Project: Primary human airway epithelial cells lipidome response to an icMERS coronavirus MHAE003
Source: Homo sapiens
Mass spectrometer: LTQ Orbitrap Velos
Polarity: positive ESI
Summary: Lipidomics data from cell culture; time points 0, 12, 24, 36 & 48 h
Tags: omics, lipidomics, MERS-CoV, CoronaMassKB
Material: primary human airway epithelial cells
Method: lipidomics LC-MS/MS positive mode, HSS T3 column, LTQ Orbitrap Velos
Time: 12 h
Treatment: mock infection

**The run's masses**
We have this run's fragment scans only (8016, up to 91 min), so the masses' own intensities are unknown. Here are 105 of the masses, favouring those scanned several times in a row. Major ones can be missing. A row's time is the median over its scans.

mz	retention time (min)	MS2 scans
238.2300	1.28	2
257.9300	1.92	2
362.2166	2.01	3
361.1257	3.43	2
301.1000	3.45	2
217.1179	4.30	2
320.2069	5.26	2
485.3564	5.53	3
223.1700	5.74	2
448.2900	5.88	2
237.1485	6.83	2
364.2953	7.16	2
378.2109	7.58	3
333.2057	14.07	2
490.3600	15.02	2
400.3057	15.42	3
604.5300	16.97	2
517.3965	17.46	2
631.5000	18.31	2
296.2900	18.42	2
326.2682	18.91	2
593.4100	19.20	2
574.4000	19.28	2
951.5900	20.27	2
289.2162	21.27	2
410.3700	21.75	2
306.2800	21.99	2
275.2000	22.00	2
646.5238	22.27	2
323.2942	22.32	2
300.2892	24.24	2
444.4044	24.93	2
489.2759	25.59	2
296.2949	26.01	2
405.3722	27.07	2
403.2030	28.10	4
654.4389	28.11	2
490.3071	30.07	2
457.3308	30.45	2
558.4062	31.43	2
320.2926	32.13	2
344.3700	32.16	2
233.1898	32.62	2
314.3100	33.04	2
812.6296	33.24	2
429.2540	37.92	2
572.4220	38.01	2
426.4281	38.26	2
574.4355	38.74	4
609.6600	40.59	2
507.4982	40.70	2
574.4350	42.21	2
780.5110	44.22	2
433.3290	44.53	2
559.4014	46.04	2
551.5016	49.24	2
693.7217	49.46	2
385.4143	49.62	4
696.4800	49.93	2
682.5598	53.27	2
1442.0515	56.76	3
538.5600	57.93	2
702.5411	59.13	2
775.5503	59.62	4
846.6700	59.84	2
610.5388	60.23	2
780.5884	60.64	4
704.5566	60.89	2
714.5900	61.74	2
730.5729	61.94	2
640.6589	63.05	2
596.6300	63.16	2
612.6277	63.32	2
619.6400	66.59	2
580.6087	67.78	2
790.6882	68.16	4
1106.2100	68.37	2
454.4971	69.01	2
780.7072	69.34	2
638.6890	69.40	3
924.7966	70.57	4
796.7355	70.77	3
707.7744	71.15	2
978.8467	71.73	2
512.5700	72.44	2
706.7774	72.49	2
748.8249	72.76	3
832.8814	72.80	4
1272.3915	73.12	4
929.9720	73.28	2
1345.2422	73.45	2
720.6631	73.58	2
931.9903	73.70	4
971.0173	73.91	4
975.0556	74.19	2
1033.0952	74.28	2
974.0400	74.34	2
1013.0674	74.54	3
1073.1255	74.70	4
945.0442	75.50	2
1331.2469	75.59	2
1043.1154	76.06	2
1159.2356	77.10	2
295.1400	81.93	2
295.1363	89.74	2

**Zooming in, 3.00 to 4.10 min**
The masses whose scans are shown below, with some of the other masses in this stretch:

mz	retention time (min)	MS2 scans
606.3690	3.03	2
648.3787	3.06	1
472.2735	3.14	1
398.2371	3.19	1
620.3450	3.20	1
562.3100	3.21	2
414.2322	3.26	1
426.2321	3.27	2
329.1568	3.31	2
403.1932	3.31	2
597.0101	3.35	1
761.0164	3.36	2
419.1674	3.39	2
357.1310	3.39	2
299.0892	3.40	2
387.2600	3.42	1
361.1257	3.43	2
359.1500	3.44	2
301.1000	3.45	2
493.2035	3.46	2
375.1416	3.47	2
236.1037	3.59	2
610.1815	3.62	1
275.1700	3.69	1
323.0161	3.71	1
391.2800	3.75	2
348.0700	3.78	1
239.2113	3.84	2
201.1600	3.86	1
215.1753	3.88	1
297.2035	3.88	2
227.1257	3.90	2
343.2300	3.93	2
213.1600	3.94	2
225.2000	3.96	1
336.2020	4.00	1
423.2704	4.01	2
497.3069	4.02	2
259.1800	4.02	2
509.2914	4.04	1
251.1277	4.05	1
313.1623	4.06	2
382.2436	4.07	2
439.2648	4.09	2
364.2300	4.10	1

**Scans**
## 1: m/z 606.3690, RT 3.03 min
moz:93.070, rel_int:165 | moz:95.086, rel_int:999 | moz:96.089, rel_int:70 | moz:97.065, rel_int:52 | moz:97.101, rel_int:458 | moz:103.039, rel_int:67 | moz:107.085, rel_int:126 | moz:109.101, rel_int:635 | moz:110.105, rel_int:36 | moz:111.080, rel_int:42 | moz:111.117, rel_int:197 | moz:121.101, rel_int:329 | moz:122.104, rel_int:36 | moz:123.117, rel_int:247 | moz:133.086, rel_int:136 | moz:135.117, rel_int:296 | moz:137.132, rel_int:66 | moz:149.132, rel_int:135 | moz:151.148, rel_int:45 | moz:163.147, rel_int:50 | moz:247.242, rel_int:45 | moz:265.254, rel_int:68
Fragments with one fitting formula: 149.132 C11H17+, 137.132 C10H17+, 135.117 C10H15+, 123.117 C9H15+, 121.101 C9H13+, 111.117 C8H15+, 109.101 C8H13+, 107.085 C8H11+, 103.039 C4H7O3+, 97.101 C7H13+, 95.086 C7H11+, 93.070 C7H9+.

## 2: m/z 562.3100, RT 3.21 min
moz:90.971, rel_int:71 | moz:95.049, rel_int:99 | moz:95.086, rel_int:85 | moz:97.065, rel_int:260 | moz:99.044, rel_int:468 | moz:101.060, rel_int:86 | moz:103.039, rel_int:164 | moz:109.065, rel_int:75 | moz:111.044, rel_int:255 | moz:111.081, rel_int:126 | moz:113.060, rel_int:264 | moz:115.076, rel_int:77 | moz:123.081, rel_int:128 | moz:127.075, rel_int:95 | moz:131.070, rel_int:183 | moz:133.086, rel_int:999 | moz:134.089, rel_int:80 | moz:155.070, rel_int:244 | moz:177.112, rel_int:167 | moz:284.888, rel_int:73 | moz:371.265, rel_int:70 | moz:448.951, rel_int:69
Candidate ion formulas, none certain: C25H50NNaO9P+ 0.11; C27H49NO9P+ 0.10. Fragments with one fitting formula: 103.039 C4H7O3+, 95.086 C7H11+.

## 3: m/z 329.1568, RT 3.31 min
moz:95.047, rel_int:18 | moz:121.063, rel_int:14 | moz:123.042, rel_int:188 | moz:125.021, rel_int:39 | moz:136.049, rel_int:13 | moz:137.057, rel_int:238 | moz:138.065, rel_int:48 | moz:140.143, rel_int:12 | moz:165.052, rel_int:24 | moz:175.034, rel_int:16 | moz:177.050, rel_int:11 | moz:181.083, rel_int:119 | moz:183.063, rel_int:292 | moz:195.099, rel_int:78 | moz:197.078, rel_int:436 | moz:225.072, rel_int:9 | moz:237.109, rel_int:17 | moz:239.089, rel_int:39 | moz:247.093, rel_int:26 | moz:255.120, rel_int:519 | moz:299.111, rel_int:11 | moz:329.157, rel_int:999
C14H26NaO7+; most likely C14H26O7 as [M+Na]+. No structure assigned. This scan alone may not settle the call. (p = 0.77).
Fragment ions: 329.157 C14H26NaO7+ (precursor); 255.120 C11H20NaO5+ loss of C3H6O2; 239.089 C10H16NaO5+ loss of C4H10O2; 197.078 C8H14NaO4+ loss of C6H12O3; 195.099 C9H16NaO3+ loss of C5H10O4; 183.063 C7H12NaO4+ loss of C7H14O3; 181.083 C8H14NaO3+ loss of C6H12O4; 165.052 C7H10NaO3+ loss of C7H16O4; 137.057 C6H10NaO2+ loss of C8H16O5; 125.021 C4H6NaO3+; 123.042 C5H8NaO2+

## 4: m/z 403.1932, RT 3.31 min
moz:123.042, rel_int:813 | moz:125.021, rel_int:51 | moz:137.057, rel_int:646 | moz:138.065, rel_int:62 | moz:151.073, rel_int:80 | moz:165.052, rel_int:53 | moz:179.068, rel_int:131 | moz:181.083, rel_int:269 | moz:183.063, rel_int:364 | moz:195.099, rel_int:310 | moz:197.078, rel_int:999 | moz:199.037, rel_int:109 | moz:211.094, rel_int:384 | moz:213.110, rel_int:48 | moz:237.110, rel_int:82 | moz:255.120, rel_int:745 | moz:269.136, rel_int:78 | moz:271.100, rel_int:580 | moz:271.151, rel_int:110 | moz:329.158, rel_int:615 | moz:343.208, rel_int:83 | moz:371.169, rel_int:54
C17H32NaO9+; most likely C17H32O9 as [M+Na]+. No structure assigned. (p = 0.76).
Fragment ions: 371.169 C16H28NaO8+ loss of CH4O; 271.151 C12H24NaO5+ loss of C5H8O4; 269.136 C12H22NaO5+ loss of C5H10O4; 255.120 C11H20NaO5+ loss of C6H12O4; 237.110 C11H18NaO4+ loss of C6H14O5; 213.110 C9H18NaO4+ loss of C8H14O5; 211.094 C9H16NaO4+ loss of C8H16O5; 197.078 C8H14NaO4+; 195.099 C9H16NaO3+; 183.063 C7H12NaO4+; 181.083 C8H14NaO3+; 179.068 C8H12NaO3+; 165.052 C7H10NaO3+; 151.073 C7H12NaO2+; 137.057 C6H10NaO2+; 125.021 C4H6NaO3+; 123.042 C5H8NaO2+

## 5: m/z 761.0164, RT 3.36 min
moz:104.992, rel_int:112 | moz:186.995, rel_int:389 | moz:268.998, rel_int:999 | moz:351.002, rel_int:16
Reads as salt cluster ion (C18H27O18Na10+). (p = 0.85)

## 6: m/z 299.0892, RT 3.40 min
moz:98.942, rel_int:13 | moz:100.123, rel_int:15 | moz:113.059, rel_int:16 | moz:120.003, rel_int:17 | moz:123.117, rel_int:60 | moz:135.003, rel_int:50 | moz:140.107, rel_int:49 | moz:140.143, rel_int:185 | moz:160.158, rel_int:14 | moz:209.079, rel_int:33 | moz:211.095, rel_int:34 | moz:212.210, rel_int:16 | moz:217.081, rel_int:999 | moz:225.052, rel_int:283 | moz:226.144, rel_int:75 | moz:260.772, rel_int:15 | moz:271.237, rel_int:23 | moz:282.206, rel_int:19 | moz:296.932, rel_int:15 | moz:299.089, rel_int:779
Unknown.

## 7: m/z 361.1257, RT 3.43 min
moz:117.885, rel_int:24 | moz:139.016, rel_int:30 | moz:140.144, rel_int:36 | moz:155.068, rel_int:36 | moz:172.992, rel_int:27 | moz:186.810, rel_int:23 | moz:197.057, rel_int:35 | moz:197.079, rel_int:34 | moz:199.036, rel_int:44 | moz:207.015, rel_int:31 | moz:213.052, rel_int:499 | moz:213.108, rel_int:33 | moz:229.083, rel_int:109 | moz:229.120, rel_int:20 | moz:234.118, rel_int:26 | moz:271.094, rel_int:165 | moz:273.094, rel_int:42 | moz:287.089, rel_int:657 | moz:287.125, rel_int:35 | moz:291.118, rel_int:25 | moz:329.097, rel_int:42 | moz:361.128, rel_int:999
Precursor loses C5H8O4 to 229.083. Fragments with one fitting formula: 140.144 C9H18N+.

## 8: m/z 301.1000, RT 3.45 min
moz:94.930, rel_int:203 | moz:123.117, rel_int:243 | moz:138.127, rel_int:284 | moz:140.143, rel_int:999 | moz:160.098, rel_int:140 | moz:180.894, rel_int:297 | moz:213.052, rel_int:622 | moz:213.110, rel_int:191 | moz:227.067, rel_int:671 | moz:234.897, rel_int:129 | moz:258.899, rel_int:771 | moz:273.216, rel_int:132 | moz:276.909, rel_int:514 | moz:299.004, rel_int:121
Not annotated.

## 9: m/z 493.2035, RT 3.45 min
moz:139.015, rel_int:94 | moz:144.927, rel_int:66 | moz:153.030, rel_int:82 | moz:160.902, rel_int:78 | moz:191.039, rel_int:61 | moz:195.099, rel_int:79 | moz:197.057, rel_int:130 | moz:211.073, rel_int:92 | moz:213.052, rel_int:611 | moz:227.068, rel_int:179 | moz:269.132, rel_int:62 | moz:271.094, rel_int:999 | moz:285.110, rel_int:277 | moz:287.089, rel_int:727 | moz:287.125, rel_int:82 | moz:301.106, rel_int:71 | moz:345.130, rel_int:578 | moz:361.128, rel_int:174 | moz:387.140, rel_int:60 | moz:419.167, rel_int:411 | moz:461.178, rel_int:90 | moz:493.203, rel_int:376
Candidate ion formulas, none certain: C23H34NaO10+ 0.15.

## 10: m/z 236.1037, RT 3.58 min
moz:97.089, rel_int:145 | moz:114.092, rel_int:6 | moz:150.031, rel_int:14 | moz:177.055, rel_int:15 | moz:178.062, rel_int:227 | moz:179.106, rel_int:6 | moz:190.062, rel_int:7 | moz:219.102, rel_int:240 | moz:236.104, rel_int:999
Candidate ion formulas, none certain: C11H14N3O3+ 0.22; C14H15NNaO+ 0.09.

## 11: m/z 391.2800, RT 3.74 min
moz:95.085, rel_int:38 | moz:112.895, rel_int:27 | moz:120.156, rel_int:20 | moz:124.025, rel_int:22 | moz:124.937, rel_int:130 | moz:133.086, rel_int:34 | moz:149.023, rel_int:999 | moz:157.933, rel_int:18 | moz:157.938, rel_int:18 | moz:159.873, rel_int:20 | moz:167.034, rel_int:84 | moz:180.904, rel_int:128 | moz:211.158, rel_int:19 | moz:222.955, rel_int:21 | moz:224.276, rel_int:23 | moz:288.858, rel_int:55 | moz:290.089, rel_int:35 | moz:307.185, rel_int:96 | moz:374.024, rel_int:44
Best ion formula, uncertain: C24H39O4+. This scan alone may not settle the call. (p = 0.87).
Fragment ions: 167.034 C8H7O4+; 149.023 C8H5O3+

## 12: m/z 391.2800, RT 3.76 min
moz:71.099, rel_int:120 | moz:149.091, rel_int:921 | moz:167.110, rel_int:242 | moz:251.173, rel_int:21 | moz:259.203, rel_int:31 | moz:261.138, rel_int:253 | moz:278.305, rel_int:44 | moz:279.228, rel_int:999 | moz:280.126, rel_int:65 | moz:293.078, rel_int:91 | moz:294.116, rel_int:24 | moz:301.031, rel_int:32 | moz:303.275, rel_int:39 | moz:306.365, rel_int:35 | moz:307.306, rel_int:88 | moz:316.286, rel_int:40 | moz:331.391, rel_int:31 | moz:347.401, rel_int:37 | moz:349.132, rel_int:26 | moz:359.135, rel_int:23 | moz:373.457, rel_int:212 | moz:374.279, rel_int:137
Best ion formula, uncertain: C24H39O4+. This scan alone may not settle the call. Much of the strong signal is not assigned to this ion.

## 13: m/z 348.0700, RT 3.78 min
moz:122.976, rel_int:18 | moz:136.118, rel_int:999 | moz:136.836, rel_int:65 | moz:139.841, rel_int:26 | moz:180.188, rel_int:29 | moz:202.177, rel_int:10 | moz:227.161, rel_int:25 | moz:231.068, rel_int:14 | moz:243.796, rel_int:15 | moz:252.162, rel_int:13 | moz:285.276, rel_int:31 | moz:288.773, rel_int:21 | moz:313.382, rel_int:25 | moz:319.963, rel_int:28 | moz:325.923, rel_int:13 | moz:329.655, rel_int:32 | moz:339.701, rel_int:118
Best ion formula, uncertain: C10H15N5O7P+. This scan alone may not settle the call.

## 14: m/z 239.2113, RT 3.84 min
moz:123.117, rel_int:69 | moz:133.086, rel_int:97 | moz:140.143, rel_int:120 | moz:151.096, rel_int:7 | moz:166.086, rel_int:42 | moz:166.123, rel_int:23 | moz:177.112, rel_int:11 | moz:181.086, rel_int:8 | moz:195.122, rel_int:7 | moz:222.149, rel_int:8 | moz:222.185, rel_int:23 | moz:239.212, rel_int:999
Best ion formula, uncertain: C14H27N2O+. Another ion of the same compound would help confirm this. (p = 0.70).
Fragment ions: 239.212 C14H27N2O+ (precursor); 222.185 C14H24NO+ loss of NH3; 166.123 C10H16NO+ loss of C4H11N; 140.143 C9H18N+ loss of C5H9NO; 123.117 C9H15+ loss of C5H12N2O

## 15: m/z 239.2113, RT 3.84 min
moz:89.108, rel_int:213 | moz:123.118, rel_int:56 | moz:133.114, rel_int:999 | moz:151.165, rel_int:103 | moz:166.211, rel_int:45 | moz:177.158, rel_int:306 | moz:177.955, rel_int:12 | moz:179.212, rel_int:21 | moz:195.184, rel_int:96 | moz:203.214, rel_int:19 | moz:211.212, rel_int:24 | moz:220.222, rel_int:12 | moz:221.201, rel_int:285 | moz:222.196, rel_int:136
Best ion formula, uncertain: C14H27N2O+. Another ion of the same compound would help confirm this. Much of the strong signal is not assigned to this ion.

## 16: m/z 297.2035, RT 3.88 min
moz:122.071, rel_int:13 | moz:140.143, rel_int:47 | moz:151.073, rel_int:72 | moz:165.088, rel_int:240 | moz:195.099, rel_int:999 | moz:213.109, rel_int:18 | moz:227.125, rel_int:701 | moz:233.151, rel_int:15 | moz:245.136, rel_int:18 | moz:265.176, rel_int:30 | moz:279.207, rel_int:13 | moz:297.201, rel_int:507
Candidate ion formulas, none certain: C15H30NaO4+ 0.08.

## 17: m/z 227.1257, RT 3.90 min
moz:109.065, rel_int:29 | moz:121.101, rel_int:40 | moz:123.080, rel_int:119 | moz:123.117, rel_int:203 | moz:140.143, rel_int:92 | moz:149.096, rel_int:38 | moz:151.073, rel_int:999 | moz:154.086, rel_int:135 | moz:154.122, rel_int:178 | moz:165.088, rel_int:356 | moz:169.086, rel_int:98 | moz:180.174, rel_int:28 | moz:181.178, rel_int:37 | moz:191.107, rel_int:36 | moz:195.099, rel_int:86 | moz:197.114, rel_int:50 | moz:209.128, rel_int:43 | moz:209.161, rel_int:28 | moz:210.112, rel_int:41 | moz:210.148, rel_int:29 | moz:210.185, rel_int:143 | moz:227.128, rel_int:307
Best ion formula, uncertain: C12H19O4+. The call may need more than this one scan.

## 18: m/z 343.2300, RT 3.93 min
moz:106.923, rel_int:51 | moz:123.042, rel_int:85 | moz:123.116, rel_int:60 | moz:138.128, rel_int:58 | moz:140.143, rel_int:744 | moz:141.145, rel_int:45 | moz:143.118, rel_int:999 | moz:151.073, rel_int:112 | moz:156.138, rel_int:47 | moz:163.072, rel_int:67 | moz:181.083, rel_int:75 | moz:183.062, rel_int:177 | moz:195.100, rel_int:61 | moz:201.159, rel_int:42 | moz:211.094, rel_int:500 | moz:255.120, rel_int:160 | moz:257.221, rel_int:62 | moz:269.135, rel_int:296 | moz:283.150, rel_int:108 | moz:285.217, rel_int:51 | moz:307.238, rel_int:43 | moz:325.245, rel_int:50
Fragments with one fitting formula: 140.143 C9H18N+, 138.128 C9H16N+, 123.116 C9H15+.

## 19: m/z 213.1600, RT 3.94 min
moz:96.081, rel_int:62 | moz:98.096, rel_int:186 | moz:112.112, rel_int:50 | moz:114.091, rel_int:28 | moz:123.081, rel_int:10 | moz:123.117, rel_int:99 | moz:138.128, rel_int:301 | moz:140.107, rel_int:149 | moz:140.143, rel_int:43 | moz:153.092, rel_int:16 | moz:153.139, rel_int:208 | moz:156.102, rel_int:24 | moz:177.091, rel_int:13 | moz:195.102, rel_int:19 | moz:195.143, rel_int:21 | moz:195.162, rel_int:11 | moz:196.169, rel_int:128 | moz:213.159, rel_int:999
Best ion formula, uncertain: C11H21N2O2+. (p = 0.73).
Fragment ions: 213.159 C11H21N2O2+ (precursor); 156.102 C8H14NO2+ loss of C3H7N; 153.139 C9H17N2+ loss of C2H4O2; 153.092 C9H13O2+ loss of C2H8N2; 140.143 C9H18N+ loss of C2H3NO2; 140.107 C8H14NO+ loss of C3H7NO; 138.128 C9H16N+ loss of C2H5NO2; 123.117 C9H15+ loss of C2H6N2O2; 114.091 C6H12NO+ loss of C5H9NO; 112.112 C7H14N+ loss of C4H7NO2; 98.096 C6H12N+ loss of C5H9NO2; 96.081 C6H10N+ loss of C5H11NO2

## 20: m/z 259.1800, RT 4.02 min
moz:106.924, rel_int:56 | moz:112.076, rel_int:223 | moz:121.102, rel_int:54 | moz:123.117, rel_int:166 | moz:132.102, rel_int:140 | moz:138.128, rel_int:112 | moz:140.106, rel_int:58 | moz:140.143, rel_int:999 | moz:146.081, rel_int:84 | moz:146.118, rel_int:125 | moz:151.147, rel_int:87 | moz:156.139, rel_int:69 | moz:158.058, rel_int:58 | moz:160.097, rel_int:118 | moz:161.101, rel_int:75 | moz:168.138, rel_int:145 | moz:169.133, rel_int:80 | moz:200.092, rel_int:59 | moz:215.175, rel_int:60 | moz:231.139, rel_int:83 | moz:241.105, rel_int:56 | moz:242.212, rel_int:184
Best ion formula, uncertain: C16H23N2O+. (p = 0.83).
Fragment ions: 169.133 C9H17N2O+ loss of C7H6; 168.138 C10H18NO+ loss of C6H5N; 156.139 C9H18NO+ loss of C7H5N; 151.147 C11H19+ loss of C5H4N2O; 140.143 C9H18N+ loss of C7H5NO; 140.106 C8H14NO+ loss of C8H9N; 138.128 C9H16N+ loss of C7H7NO; 123.117 C9H15+ loss of C7H8N2O; 121.102 C9H13+ loss of C7H10N2O; 112.076 C6H10NO+ loss of C10H13N

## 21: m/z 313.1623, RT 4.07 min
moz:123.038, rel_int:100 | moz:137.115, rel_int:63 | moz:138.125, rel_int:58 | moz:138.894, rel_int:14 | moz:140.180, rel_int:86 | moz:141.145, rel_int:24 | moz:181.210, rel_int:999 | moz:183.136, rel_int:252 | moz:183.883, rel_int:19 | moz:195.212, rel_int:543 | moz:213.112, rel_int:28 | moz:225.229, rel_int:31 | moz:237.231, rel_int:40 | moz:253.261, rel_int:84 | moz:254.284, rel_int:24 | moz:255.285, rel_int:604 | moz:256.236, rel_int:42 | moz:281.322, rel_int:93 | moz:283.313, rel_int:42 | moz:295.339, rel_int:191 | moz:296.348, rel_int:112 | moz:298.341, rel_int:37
Best ion formula, uncertain: C14H26NaO6+. This scan alone may not settle the call. Much of the strong signal is not assigned to this ion.

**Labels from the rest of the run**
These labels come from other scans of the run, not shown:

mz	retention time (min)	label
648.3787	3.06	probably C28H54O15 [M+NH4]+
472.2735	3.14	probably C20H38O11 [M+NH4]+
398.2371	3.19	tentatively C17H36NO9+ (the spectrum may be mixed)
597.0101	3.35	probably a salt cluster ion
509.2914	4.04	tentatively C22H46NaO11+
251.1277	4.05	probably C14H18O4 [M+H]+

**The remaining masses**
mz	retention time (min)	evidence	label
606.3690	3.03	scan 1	unknown
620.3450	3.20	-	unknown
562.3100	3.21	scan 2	unknown
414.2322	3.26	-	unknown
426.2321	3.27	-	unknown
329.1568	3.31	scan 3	probably C14H26O7 [M+Na]+
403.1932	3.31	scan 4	probably C17H32O9 [M+Na]+
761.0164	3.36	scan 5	probably a salt cluster ion
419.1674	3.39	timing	probably [M+K]+ of the molecule that gives 403.1932 (C17H32O9)
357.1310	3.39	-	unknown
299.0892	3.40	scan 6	unknown
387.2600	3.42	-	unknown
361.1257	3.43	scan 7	unknown
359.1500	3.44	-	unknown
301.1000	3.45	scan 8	unknown
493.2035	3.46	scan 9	unknown
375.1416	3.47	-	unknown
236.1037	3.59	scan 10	unknown
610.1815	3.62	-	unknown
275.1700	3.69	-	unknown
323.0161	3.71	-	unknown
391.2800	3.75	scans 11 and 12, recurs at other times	tentatively C24H39O4+ (perhaps background, or a peak's tail)
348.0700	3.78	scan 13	tentatively C10H15N5O7P+
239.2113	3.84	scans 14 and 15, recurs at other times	tentatively C14H27N2O+ (perhaps background, or a peak's tail)
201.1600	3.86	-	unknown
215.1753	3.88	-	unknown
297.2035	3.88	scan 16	unknown
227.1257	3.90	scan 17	tentatively C12H19O4+
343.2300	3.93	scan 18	unknown
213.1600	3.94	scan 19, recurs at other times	tentatively C11H21N2O2+ (perhaps background, or a peak's tail)
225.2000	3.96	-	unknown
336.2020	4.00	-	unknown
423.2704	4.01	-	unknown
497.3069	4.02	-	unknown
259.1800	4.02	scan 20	tentatively C16H23N2O+
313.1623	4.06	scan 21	tentatively C14H26NaO6+ (the spectrum may be mixed)
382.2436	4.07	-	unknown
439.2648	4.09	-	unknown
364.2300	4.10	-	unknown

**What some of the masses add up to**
- At 3.31 min, 2 masses probably come from one molecule, C17H32O9: 403.1932 [M+Na]+ and 419.1674 [M+K]+.